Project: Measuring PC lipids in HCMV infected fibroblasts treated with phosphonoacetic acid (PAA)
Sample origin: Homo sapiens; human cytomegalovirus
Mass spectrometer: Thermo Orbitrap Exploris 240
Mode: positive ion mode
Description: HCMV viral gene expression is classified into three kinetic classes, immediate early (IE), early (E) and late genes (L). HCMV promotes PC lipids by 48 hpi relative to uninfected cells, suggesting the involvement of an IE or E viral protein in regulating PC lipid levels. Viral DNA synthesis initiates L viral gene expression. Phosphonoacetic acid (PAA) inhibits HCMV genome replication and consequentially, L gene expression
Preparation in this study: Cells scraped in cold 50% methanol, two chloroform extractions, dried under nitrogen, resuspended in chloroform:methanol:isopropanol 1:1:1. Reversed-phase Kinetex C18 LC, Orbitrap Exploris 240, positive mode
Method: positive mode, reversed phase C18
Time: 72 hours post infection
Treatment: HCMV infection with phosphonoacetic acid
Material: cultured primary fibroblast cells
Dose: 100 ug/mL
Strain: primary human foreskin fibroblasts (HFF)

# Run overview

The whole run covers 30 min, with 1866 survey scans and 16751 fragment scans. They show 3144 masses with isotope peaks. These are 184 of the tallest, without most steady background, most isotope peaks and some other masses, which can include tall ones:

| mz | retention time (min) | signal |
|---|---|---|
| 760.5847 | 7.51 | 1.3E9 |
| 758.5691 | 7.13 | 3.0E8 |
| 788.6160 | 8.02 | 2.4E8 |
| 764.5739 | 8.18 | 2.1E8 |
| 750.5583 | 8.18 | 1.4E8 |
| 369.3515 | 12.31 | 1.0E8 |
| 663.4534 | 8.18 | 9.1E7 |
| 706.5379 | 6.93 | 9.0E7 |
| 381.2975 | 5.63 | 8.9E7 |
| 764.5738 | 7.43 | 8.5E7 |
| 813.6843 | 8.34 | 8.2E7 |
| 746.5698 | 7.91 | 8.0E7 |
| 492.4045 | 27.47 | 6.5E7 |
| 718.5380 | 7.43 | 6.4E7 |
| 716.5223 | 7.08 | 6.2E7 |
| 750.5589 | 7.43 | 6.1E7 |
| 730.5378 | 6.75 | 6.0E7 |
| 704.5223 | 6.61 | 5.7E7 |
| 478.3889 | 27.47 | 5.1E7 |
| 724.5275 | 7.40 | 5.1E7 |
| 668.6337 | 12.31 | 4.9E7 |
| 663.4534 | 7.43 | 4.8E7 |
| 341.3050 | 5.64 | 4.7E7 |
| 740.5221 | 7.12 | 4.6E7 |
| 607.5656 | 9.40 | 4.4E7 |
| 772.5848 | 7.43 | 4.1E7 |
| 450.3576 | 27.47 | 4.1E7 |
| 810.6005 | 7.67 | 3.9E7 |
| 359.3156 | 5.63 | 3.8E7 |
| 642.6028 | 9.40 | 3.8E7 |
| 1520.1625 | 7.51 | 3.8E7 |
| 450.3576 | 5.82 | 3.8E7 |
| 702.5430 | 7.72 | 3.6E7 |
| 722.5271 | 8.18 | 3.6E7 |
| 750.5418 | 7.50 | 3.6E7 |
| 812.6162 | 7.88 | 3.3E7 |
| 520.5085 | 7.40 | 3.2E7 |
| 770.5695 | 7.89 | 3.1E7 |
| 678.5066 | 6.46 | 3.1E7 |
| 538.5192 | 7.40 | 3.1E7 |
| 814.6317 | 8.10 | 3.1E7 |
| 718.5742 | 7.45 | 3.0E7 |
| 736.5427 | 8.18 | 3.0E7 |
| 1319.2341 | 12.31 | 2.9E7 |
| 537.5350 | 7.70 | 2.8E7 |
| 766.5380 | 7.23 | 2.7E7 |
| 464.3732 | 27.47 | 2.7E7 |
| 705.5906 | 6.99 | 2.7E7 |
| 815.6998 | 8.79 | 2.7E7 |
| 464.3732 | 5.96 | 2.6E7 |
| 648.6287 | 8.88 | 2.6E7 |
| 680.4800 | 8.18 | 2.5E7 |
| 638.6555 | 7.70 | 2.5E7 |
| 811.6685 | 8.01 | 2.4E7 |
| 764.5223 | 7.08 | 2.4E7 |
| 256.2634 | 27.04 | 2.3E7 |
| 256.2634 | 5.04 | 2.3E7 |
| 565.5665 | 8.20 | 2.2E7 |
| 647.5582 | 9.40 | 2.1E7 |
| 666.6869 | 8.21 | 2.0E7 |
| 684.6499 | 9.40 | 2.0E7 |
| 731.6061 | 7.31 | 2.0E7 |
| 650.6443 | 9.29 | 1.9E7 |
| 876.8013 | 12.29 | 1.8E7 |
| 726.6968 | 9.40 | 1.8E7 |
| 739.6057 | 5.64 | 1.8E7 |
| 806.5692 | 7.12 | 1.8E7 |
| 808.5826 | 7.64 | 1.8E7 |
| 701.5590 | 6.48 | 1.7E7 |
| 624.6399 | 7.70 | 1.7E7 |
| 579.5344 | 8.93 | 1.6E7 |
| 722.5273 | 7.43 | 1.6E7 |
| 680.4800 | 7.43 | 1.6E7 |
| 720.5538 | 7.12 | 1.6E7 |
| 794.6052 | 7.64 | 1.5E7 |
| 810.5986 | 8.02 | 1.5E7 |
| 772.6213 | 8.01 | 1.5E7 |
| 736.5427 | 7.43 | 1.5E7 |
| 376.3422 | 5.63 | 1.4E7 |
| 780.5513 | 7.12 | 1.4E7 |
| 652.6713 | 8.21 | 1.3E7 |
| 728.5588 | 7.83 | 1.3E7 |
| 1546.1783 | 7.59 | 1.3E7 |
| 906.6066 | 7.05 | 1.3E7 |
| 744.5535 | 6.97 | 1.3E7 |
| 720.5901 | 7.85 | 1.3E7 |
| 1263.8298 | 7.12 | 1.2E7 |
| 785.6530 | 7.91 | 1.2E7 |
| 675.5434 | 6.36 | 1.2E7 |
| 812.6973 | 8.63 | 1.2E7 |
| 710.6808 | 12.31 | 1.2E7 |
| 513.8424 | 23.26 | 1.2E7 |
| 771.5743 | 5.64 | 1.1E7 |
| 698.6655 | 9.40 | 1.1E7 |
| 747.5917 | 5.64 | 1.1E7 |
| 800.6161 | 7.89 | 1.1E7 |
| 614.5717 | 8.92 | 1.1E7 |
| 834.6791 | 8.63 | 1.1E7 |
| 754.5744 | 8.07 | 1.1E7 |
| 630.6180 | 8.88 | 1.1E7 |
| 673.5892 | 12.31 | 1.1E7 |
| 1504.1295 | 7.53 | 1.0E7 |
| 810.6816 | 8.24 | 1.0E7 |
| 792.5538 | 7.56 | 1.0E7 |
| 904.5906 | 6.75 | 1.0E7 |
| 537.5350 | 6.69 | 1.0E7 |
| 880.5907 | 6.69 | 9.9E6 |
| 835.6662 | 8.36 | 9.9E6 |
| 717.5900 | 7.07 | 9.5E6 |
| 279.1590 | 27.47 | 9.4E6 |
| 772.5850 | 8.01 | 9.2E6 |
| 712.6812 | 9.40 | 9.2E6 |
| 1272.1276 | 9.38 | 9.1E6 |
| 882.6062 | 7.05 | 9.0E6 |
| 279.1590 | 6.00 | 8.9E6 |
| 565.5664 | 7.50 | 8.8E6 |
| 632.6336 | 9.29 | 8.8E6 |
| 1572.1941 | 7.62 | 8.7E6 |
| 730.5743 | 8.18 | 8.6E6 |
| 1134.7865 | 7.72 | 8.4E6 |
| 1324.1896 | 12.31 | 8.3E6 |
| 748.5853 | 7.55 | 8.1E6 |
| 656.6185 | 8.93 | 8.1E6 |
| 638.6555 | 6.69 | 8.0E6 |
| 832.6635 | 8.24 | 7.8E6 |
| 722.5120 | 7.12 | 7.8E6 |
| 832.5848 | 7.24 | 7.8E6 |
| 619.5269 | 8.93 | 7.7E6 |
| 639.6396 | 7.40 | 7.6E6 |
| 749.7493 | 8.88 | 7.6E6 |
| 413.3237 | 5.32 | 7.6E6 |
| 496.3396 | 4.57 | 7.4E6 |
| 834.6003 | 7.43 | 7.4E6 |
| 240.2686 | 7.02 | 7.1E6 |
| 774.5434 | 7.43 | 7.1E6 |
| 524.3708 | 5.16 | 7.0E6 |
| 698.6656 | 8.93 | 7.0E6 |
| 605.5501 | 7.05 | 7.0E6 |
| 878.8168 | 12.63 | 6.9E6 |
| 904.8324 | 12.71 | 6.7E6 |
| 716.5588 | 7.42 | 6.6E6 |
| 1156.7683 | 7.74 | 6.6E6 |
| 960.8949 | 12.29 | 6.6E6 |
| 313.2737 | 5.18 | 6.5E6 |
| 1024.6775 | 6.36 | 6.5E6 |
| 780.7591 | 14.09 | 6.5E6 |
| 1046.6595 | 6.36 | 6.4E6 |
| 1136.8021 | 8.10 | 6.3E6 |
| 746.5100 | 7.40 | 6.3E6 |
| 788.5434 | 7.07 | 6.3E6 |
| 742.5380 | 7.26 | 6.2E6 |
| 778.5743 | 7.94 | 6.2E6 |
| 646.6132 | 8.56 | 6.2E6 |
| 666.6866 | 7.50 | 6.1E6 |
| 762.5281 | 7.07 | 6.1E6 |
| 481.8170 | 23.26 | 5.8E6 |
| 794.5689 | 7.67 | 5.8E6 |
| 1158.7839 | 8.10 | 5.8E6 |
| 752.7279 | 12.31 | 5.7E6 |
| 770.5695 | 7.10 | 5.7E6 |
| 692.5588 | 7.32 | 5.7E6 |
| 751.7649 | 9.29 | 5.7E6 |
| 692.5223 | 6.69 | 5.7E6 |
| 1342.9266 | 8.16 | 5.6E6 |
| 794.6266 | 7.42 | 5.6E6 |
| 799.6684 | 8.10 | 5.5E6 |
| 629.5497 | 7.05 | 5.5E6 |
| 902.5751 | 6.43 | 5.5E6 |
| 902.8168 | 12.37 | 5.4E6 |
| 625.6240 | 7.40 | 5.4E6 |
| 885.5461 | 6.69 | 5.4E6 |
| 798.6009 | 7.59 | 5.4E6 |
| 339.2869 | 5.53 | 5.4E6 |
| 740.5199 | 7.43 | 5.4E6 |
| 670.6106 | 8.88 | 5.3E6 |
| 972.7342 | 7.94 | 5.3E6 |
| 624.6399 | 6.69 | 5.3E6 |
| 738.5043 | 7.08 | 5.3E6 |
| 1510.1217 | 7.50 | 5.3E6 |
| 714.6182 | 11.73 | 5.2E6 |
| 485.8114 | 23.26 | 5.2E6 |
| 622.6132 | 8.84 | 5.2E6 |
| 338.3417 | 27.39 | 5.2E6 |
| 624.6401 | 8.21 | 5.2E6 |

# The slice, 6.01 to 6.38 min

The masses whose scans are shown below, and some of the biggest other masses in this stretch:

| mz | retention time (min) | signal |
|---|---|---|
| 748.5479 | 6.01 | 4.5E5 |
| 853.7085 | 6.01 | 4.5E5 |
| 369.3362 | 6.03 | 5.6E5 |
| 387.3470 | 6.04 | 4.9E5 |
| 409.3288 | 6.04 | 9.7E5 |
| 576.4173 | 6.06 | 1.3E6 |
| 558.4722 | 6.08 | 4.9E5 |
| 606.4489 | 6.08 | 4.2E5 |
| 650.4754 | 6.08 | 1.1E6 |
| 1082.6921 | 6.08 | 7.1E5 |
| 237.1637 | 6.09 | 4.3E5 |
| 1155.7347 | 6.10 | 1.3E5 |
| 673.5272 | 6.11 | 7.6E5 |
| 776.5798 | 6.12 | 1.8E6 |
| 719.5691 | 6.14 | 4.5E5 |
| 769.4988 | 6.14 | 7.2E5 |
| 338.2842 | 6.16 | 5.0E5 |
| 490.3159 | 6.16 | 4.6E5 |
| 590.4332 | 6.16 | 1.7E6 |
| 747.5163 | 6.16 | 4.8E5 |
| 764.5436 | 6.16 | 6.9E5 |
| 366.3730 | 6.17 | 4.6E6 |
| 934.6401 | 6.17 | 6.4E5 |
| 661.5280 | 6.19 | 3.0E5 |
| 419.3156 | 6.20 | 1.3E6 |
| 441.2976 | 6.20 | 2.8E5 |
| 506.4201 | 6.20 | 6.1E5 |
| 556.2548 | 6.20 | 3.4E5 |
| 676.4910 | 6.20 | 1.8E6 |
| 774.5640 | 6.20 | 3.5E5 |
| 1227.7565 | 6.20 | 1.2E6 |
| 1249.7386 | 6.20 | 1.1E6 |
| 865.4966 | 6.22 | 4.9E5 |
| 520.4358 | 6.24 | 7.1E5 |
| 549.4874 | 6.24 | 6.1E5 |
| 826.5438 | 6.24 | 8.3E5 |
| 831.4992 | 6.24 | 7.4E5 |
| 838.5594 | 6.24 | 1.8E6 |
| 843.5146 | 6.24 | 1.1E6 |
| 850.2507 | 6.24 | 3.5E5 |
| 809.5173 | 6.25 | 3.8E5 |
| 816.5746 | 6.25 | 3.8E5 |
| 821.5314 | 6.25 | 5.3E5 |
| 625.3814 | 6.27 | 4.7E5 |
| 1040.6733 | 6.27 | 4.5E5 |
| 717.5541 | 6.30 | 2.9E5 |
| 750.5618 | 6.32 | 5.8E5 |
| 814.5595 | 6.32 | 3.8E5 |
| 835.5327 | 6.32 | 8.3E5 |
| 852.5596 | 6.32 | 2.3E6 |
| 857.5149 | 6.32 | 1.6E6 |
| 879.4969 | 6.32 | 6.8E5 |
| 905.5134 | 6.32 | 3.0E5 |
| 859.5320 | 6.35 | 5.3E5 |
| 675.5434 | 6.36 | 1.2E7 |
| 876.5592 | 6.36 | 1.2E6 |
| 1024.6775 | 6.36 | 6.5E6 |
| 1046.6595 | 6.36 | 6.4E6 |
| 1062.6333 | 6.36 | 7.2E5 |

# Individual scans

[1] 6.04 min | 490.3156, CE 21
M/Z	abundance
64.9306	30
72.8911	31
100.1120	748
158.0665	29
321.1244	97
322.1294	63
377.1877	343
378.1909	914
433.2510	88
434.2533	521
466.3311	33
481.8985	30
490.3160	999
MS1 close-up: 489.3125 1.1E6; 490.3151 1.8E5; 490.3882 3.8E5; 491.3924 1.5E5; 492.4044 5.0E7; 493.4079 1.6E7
Composition C29H46O4P+; not identified further. The selected precursor is its M+1 isotope peak. The spectrum may be mixed.

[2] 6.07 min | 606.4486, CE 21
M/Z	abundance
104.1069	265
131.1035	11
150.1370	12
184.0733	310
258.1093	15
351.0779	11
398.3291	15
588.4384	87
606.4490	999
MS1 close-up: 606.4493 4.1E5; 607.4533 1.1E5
lysophosphatidylcholine; LPC 24:1; C32H64NO7P; [M+H]+.
Peaks:
- 104.1069: C5H14NO+
- 184.0733: C5H15NO4P+
- 258.1093: C8H21NO6P+
- 588.4384: C32H63NO6P+
- 606.4490: C32H65NO7P+ precursor

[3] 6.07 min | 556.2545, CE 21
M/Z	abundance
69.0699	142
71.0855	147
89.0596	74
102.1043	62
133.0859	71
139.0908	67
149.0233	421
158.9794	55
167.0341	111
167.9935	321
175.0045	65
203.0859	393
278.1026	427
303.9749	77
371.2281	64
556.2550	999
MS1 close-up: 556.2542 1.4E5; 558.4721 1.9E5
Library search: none. Formula: undetermined.

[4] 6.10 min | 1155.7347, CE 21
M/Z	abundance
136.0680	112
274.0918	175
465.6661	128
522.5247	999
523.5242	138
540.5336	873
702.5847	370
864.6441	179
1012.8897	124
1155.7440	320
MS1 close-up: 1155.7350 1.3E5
Ion formula probably C57H107N2O21+. Much of the strong signal is not assigned to this ion.

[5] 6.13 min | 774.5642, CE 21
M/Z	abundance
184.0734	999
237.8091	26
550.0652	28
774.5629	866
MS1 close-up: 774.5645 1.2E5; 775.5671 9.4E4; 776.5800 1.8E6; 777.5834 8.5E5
Ion C42H81NO9P+, likely [M+H]+ of C42H80NO9P; structure open. (p = 0.85). Class: Glycerophospholipids.
Peaks:
- 184.0734: C5H15NO4P+
- 774.5629: C42H81NO9P+ precursor

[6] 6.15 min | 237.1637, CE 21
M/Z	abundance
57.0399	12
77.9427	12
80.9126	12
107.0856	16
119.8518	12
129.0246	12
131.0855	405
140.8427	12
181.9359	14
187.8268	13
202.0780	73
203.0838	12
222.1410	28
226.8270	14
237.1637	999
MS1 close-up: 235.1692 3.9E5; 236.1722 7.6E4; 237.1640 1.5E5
Composition C18H21+; not identified further. This scan alone may not settle the call. (p = 0.95).
Peaks:
- 107.0856: C8H11+
- 131.0855: C10H11+
- 237.1637: C18H21+ precursor

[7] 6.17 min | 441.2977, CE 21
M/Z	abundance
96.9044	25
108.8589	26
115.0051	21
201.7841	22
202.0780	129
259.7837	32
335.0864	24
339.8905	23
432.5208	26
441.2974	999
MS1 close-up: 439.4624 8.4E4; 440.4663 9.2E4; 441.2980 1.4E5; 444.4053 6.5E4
Composition C26H42NaO4+; not identified further. This ion alone may not settle the call.

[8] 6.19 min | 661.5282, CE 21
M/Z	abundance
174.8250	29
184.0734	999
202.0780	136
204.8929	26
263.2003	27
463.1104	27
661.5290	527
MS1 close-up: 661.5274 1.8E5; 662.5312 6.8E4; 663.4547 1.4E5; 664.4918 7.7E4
SM 31:1;O2, C36H73N2O6P, [M+H]+; sphingomyelin by its class-specific fragments.
Peaks:
- 184.0734: C5H15NO4P+
- 661.5290: C36H74N2O6P+ precursor

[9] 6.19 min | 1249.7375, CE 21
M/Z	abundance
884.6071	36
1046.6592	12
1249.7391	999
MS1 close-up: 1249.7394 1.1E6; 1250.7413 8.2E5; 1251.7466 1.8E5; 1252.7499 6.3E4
Ion C60H110N2NaO23+, likely [M+Na]+ of C60H110N2O23; structure open. (p = 0.86). Class: Sphingolipids.
Chance of each structure for C60H110N2O23 [M+Na]+:
- 0.14 Gb4Cer d18:1/16:0, CCCCCCCCCCCCCC=CC(O)C(COC1OC(CO)C(OC2OC(CO)C(OC3OC(CO)C(O)C(OC4OC(CO)C(O)C(O)C4NC(C)=O)C3O)C(O)C2O)C(O)C1O)NC(=O)CCCCCCCCCCCCCCC
- 0.03 iGb4Cer d18:0/16:1, CCCCCCC=CCCCCCCCC(=O)NC(COC1OC(CO)C(OC2OC(CO)C(O)C(OC3OC(CO)C(O)C(OC4OC(CO)C(O)C(O)C4NC(C)=O)C3O)C2O)C(O)C1O)C(O)CCCCCCCCCCCCCCC
- 0.83 not listed
Peaks:
- 1046.6592: C52H97NNaO18+
- 1249.7391: C60H110N2NaO23+ precursor

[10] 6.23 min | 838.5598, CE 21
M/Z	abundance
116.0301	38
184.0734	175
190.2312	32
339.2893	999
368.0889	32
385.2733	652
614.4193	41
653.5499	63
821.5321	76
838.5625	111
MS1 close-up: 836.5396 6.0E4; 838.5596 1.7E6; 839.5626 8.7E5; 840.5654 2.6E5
Ion formula probably C46H81NO10P+.
Peaks:
- 184.0734: C5H15NO4P+
- 339.2893: C21H39O3+
- 385.2733: C25H37O3+
- 614.4193: C33H61NO7P+
- 653.5499: C43H73O4+
- 821.5321: C46H78O10P+
- 838.5625: C46H81NO10P+ precursor

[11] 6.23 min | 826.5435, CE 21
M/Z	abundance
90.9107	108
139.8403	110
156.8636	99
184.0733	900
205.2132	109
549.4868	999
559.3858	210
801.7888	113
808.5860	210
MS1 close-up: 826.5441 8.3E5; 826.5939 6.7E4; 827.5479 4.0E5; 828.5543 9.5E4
Composition C41H81NO13P+; not identified further. (p = 0.97).
Peaks:
- 184.0733: C5H15NO4P+
- 549.4868: C35H65O4+

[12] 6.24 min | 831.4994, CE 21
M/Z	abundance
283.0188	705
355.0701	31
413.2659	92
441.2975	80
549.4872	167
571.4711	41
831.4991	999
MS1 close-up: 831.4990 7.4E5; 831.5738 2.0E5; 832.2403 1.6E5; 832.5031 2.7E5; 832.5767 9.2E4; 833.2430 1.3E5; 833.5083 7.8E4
Appears at about the same time as scan 11, and the two masses fit one molecule, C41H77O13P, as [M+NH4]+ there and [M+Na]+ here. The ion is then C41H77NaO13P+.
Peaks:
- 283.0188: C6H13NaO9P+
- 549.4872: C35H65O4+
- 831.4991: C41H77NaO13P+ precursor

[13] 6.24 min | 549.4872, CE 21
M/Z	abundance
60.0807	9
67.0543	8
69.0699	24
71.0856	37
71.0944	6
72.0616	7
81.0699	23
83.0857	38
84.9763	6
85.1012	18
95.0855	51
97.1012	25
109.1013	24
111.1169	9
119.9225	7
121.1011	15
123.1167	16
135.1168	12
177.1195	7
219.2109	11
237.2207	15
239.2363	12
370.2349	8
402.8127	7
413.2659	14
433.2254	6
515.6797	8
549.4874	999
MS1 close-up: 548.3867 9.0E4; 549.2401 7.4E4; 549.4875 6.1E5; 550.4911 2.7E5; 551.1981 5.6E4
Elutes with scan 12, which has this ion among its fragments, so it may be a piece broken off in the ion source. Going by this scan only: Composition C35H65O4+; not identified further. (p = 0.99).
Peaks:
- 67.0543: C5H7+
- 69.0699: C5H9+
- 71.0856: C5H11+
- 81.0699: C6H9+
- 83.0857: C6H11+
- 85.1012: C6H13+
- 95.0855: C7H11+
- 97.1012: C7H13+
- 109.1013: C8H13+
- 111.1169: C8H15+
- 121.1011: C9H13+
- 123.1167: C9H15+
- 135.1168: C10H15+
- 219.2109: C16H27+
- 237.2207: C16H29O+
- 239.2363: C16H31O+
- 549.4874: C35H65O4+ precursor

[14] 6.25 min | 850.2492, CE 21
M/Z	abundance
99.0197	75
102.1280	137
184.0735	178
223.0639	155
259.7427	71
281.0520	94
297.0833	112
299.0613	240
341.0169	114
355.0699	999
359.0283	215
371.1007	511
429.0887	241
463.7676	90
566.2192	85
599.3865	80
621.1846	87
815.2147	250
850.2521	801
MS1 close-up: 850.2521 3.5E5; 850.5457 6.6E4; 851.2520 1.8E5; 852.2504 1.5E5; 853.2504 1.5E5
Reads as siloxane background ion. (p = 0.95)

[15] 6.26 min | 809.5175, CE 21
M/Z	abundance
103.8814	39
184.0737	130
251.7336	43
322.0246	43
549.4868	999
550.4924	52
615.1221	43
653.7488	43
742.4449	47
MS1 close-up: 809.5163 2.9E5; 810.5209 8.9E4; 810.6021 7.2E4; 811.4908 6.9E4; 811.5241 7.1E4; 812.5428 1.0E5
Elutes with scan 12, and together they fit one molecule, C41H77O13P, as [M+Na]+ there and [M+H]+ here. The ion is then C41H78O13P+.
Peaks:
- 549.4868: C35H65O4+

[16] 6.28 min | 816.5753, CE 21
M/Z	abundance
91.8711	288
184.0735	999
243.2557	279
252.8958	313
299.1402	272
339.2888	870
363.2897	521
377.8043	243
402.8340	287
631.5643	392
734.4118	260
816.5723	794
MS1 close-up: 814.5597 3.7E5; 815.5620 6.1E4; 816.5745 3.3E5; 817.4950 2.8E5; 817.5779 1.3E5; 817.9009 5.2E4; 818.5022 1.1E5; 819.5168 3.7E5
Fragments are those of a phosphatidylserine. Mass fits PS 38:2, C44H82NO10P, as [M+H]+.
Peaks:
- 299.1402: C15H24O4P+
- 339.2888: C21H39O3+
- 363.2897: C23H39O3+
- 631.5643: C41H75O4+
- 816.5723: C44H83NO10P+ precursor

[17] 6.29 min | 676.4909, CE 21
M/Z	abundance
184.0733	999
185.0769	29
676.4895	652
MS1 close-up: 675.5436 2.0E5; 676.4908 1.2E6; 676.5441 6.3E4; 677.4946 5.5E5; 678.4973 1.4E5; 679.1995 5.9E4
Lipid PC 28:1 (C36H70NO8P, [M+H]+); chains and positions are not fixed. (p = 0.99).
Peaks:
- 184.0733: C5H15NO4P+
- 676.4895: C36H71NO8P+ precursor

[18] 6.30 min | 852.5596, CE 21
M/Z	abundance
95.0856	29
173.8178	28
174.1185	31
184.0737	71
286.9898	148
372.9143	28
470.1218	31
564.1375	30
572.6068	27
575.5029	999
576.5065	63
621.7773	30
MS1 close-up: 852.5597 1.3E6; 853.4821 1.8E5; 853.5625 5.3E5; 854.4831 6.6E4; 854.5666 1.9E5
phosphatidylinositol; PI 34:2; C43H79O13P; [M+NH4]+.
Peaks:
- 575.5029: C37H67O4+

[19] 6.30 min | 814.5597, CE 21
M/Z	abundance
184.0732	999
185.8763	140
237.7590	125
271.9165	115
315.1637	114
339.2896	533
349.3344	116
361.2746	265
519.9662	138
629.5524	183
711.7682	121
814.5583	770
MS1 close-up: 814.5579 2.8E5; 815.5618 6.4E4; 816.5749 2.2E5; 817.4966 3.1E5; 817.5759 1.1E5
Ion formula probably C44H81NO10P+. (p = 0.86). Class: Glycerophospholipids.
Peaks:
- 184.0732: C5H15NO4P+
- 339.2896: C21H39O3+
- 361.2746: C23H37O3+
- 814.5583: C44H81NO10P+ precursor

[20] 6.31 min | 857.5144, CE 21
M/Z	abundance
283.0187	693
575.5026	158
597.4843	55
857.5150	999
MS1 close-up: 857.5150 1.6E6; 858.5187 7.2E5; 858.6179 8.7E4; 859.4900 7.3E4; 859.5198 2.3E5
Elutes with scan 18, and the two masses fit one molecule, C43H79O13P, as [M+NH4]+ there and [M+Na]+ here. So this ion is probably C43H79NaO13P+.
Peaks:
- 283.0187: C6H13NaO9P+
- 857.5150: C43H79NaO13P+ precursor

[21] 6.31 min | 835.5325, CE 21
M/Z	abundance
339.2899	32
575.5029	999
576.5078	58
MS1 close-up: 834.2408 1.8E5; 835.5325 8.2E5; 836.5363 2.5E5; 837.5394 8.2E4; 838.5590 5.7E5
Elutes with scan 18, and the two masses fit one molecule, C43H79O13P, as [M+NH4]+ there and [M+H]+ here. That would make the ion C43H80O13P+.
Peaks:
- 575.5029: C37H67O4+

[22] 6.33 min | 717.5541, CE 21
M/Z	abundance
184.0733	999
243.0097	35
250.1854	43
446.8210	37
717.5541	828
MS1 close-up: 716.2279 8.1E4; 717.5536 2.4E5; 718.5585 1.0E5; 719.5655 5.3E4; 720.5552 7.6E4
Ion C39H78N2O7P+, likely [M+H]+ of C39H77N2O7P; structure open. (p = 0.81).
Peaks:
- 184.0733: C5H15NO4P+
- 717.5541: C39H78N2O7P+ precursor

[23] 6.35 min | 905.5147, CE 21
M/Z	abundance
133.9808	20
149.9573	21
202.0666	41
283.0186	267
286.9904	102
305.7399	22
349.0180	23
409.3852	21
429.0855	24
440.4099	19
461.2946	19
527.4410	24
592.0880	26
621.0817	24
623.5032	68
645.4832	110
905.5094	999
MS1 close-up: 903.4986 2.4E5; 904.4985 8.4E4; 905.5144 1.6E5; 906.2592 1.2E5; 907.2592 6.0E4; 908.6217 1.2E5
Ion C47H79NaO13P+, likely [M+Na]+ of C47H79O13P; structure open. (p = 0.77). Class: Glycerophospholipids.
Peaks:
- 283.0186: C6H13NaO9P+
- 623.5032: C41H67O4+
- 645.4832: C34H71NaO7P+
- 905.5094: C47H79NaO13P+ precursor

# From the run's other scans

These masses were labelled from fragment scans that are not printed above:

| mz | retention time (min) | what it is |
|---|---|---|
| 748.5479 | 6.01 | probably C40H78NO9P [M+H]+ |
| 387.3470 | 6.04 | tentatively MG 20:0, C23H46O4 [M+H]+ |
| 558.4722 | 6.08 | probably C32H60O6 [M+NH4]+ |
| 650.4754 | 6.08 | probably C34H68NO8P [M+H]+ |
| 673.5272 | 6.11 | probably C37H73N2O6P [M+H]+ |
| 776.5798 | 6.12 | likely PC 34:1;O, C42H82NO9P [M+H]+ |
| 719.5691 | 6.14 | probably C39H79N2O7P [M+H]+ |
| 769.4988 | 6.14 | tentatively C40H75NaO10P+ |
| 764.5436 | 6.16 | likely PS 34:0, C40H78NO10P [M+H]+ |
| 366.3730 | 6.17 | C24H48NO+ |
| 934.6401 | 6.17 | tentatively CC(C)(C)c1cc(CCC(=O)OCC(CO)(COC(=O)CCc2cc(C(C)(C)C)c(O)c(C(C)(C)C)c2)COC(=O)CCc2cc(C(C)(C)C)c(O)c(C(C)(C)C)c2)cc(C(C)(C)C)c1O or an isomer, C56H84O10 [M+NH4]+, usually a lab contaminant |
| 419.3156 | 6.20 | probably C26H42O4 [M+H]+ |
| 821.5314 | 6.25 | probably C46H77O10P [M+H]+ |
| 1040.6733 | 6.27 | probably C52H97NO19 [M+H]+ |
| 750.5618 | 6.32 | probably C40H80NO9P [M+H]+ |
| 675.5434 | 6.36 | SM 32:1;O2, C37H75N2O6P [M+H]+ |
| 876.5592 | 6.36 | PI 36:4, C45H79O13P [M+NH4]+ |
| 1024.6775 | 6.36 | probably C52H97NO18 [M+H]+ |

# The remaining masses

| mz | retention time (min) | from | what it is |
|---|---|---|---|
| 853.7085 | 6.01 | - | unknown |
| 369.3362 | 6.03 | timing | probably [M+H-H2O]+ of the molecule that gives 387.3470 (tentatively MG 20:0) |
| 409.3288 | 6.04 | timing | probably [M+Na]+ of the molecule that gives 387.3470 (tentatively MG 20:0) |
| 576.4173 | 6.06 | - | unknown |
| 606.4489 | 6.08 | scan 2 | LPC 24:1, C32H64NO7P [M+H]+ |
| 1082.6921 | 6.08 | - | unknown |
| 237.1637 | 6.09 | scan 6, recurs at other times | probably C18H21+ (perhaps background, or a peak's tail) |
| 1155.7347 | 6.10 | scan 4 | tentatively C57H107N2O21+ (the spectrum may be mixed) |
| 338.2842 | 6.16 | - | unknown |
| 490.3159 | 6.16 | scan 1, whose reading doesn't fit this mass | unknown |
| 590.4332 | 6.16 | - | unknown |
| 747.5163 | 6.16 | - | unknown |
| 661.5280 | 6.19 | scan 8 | SM 31:1;O2, C36H73N2O6P [M+H]+ |
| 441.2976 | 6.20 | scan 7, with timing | probably [M+Na]+ of the molecule that gives 419.3156 (C26H42O4) |
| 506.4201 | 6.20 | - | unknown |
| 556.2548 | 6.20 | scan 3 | unknown |
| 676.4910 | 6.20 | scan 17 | PC 28:1, C36H70NO8P [M+H]+ |
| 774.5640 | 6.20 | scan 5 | probably C42H80NO9P [M+H]+ |
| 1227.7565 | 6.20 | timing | probably [M+H]+ of the molecule that gives 1249.7386 (C60H110N2O23) |
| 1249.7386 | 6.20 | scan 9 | probably C60H110N2O23 [M+Na]+ |
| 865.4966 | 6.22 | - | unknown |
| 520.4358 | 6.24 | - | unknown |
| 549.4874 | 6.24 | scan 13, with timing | C35H65O4+, probably an in-source fragment of the molecule that gives 831.4992 (C41H77O13P) |
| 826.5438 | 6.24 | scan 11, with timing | probably [M+NH4]+ of the molecule that gives 831.4992 (C41H77O13P) |
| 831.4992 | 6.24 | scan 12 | probably C41H77O13P [M+Na]+ |
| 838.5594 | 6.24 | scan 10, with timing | tentatively C46H81NO10P+, though it may just be [M+Na]+ of the molecule that gives 816.5746 (PS 38:2) |
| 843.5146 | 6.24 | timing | probably [M+Na]+ of the molecule that gives 821.5314 (C46H77O10P) |
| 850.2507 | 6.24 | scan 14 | probably a siloxane background ion |
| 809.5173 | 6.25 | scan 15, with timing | probably [M+H]+ of the molecule that gives 831.4992 (C41H77O13P) |
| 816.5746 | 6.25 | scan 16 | PS 38:2, C44H82NO10P [M+H]+ |
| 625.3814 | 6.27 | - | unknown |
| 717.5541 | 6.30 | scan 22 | probably C39H77N2O7P [M+H]+ |
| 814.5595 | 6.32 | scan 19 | tentatively C44H81NO10P+ |
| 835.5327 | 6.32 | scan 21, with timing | probably [M+H]+ of the molecule that gives 852.5596 (PI 34:2) |
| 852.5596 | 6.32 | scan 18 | PI 34:2, C43H79O13P [M+NH4]+ |
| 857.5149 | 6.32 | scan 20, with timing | probably [M+Na]+ of the molecule that gives 852.5596 (PI 34:2) |
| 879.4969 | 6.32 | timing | probably [M+2Na-H]+ of the molecule that gives 852.5596 (PI 34:2) |
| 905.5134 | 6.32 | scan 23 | probably C47H79O13P [M+Na]+ |
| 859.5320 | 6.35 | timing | probably [M+H]+ of the molecule that gives 876.5592 (PI 36:4) |
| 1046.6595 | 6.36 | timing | probably [M+Na]+ of the molecule that gives 1024.6775 (C52H97NO18) |
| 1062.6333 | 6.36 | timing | probably [M+K]+ of the molecule that gives 1024.6775 (C52H97NO18) |

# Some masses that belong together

- At 6.04 min, 3 masses probably come from one molecule, tentatively MG 20:0 (C23H46O4): 387.3470 [M+H]+, 409.3288 [M+Na]+ and 369.3362 [M+H-H2O]+.
- At 6.20 min, 2 masses probably come from one molecule, C60H110N2O23: 1249.7386 [M+Na]+ and 1227.7565 [M+H]+.
- At 6.20 min, 2 masses probably come from one molecule, C26H42O4: 419.3156 [M+H]+ and 441.2976 [M+Na]+.
- At 6.24 min, 4 masses probably come from one molecule, C41H77O13P: 831.4992 [M+Na]+, 809.5173 [M+H]+, 826.5438 [M+NH4]+ and 549.4874 fragment.
- At 6.25 min, 2 masses probably come from one molecule, C46H77O10P: 821.5314 [M+H]+ and 843.5146 [M+Na]+.
- At 6.32 min, 4 masses probably come from one molecule, PI 34:2 (C43H79O13P): 852.5596 [M+NH4]+, 835.5327 [M+H]+, 857.5149 [M+Na]+ and 879.4969 [M+2Na-H]+.
- At 6.36 min, 2 masses probably come from one molecule, PI 36:4 (C45H79O13P): 876.5592 [M+NH4]+ and 859.5320 [M+H]+.
- At 6.36 min, 3 masses probably come from one molecule, C52H97NO18: 1024.6775 [M+H]+, 1046.6595 [M+Na]+ and 1062.6333 [M+K]+.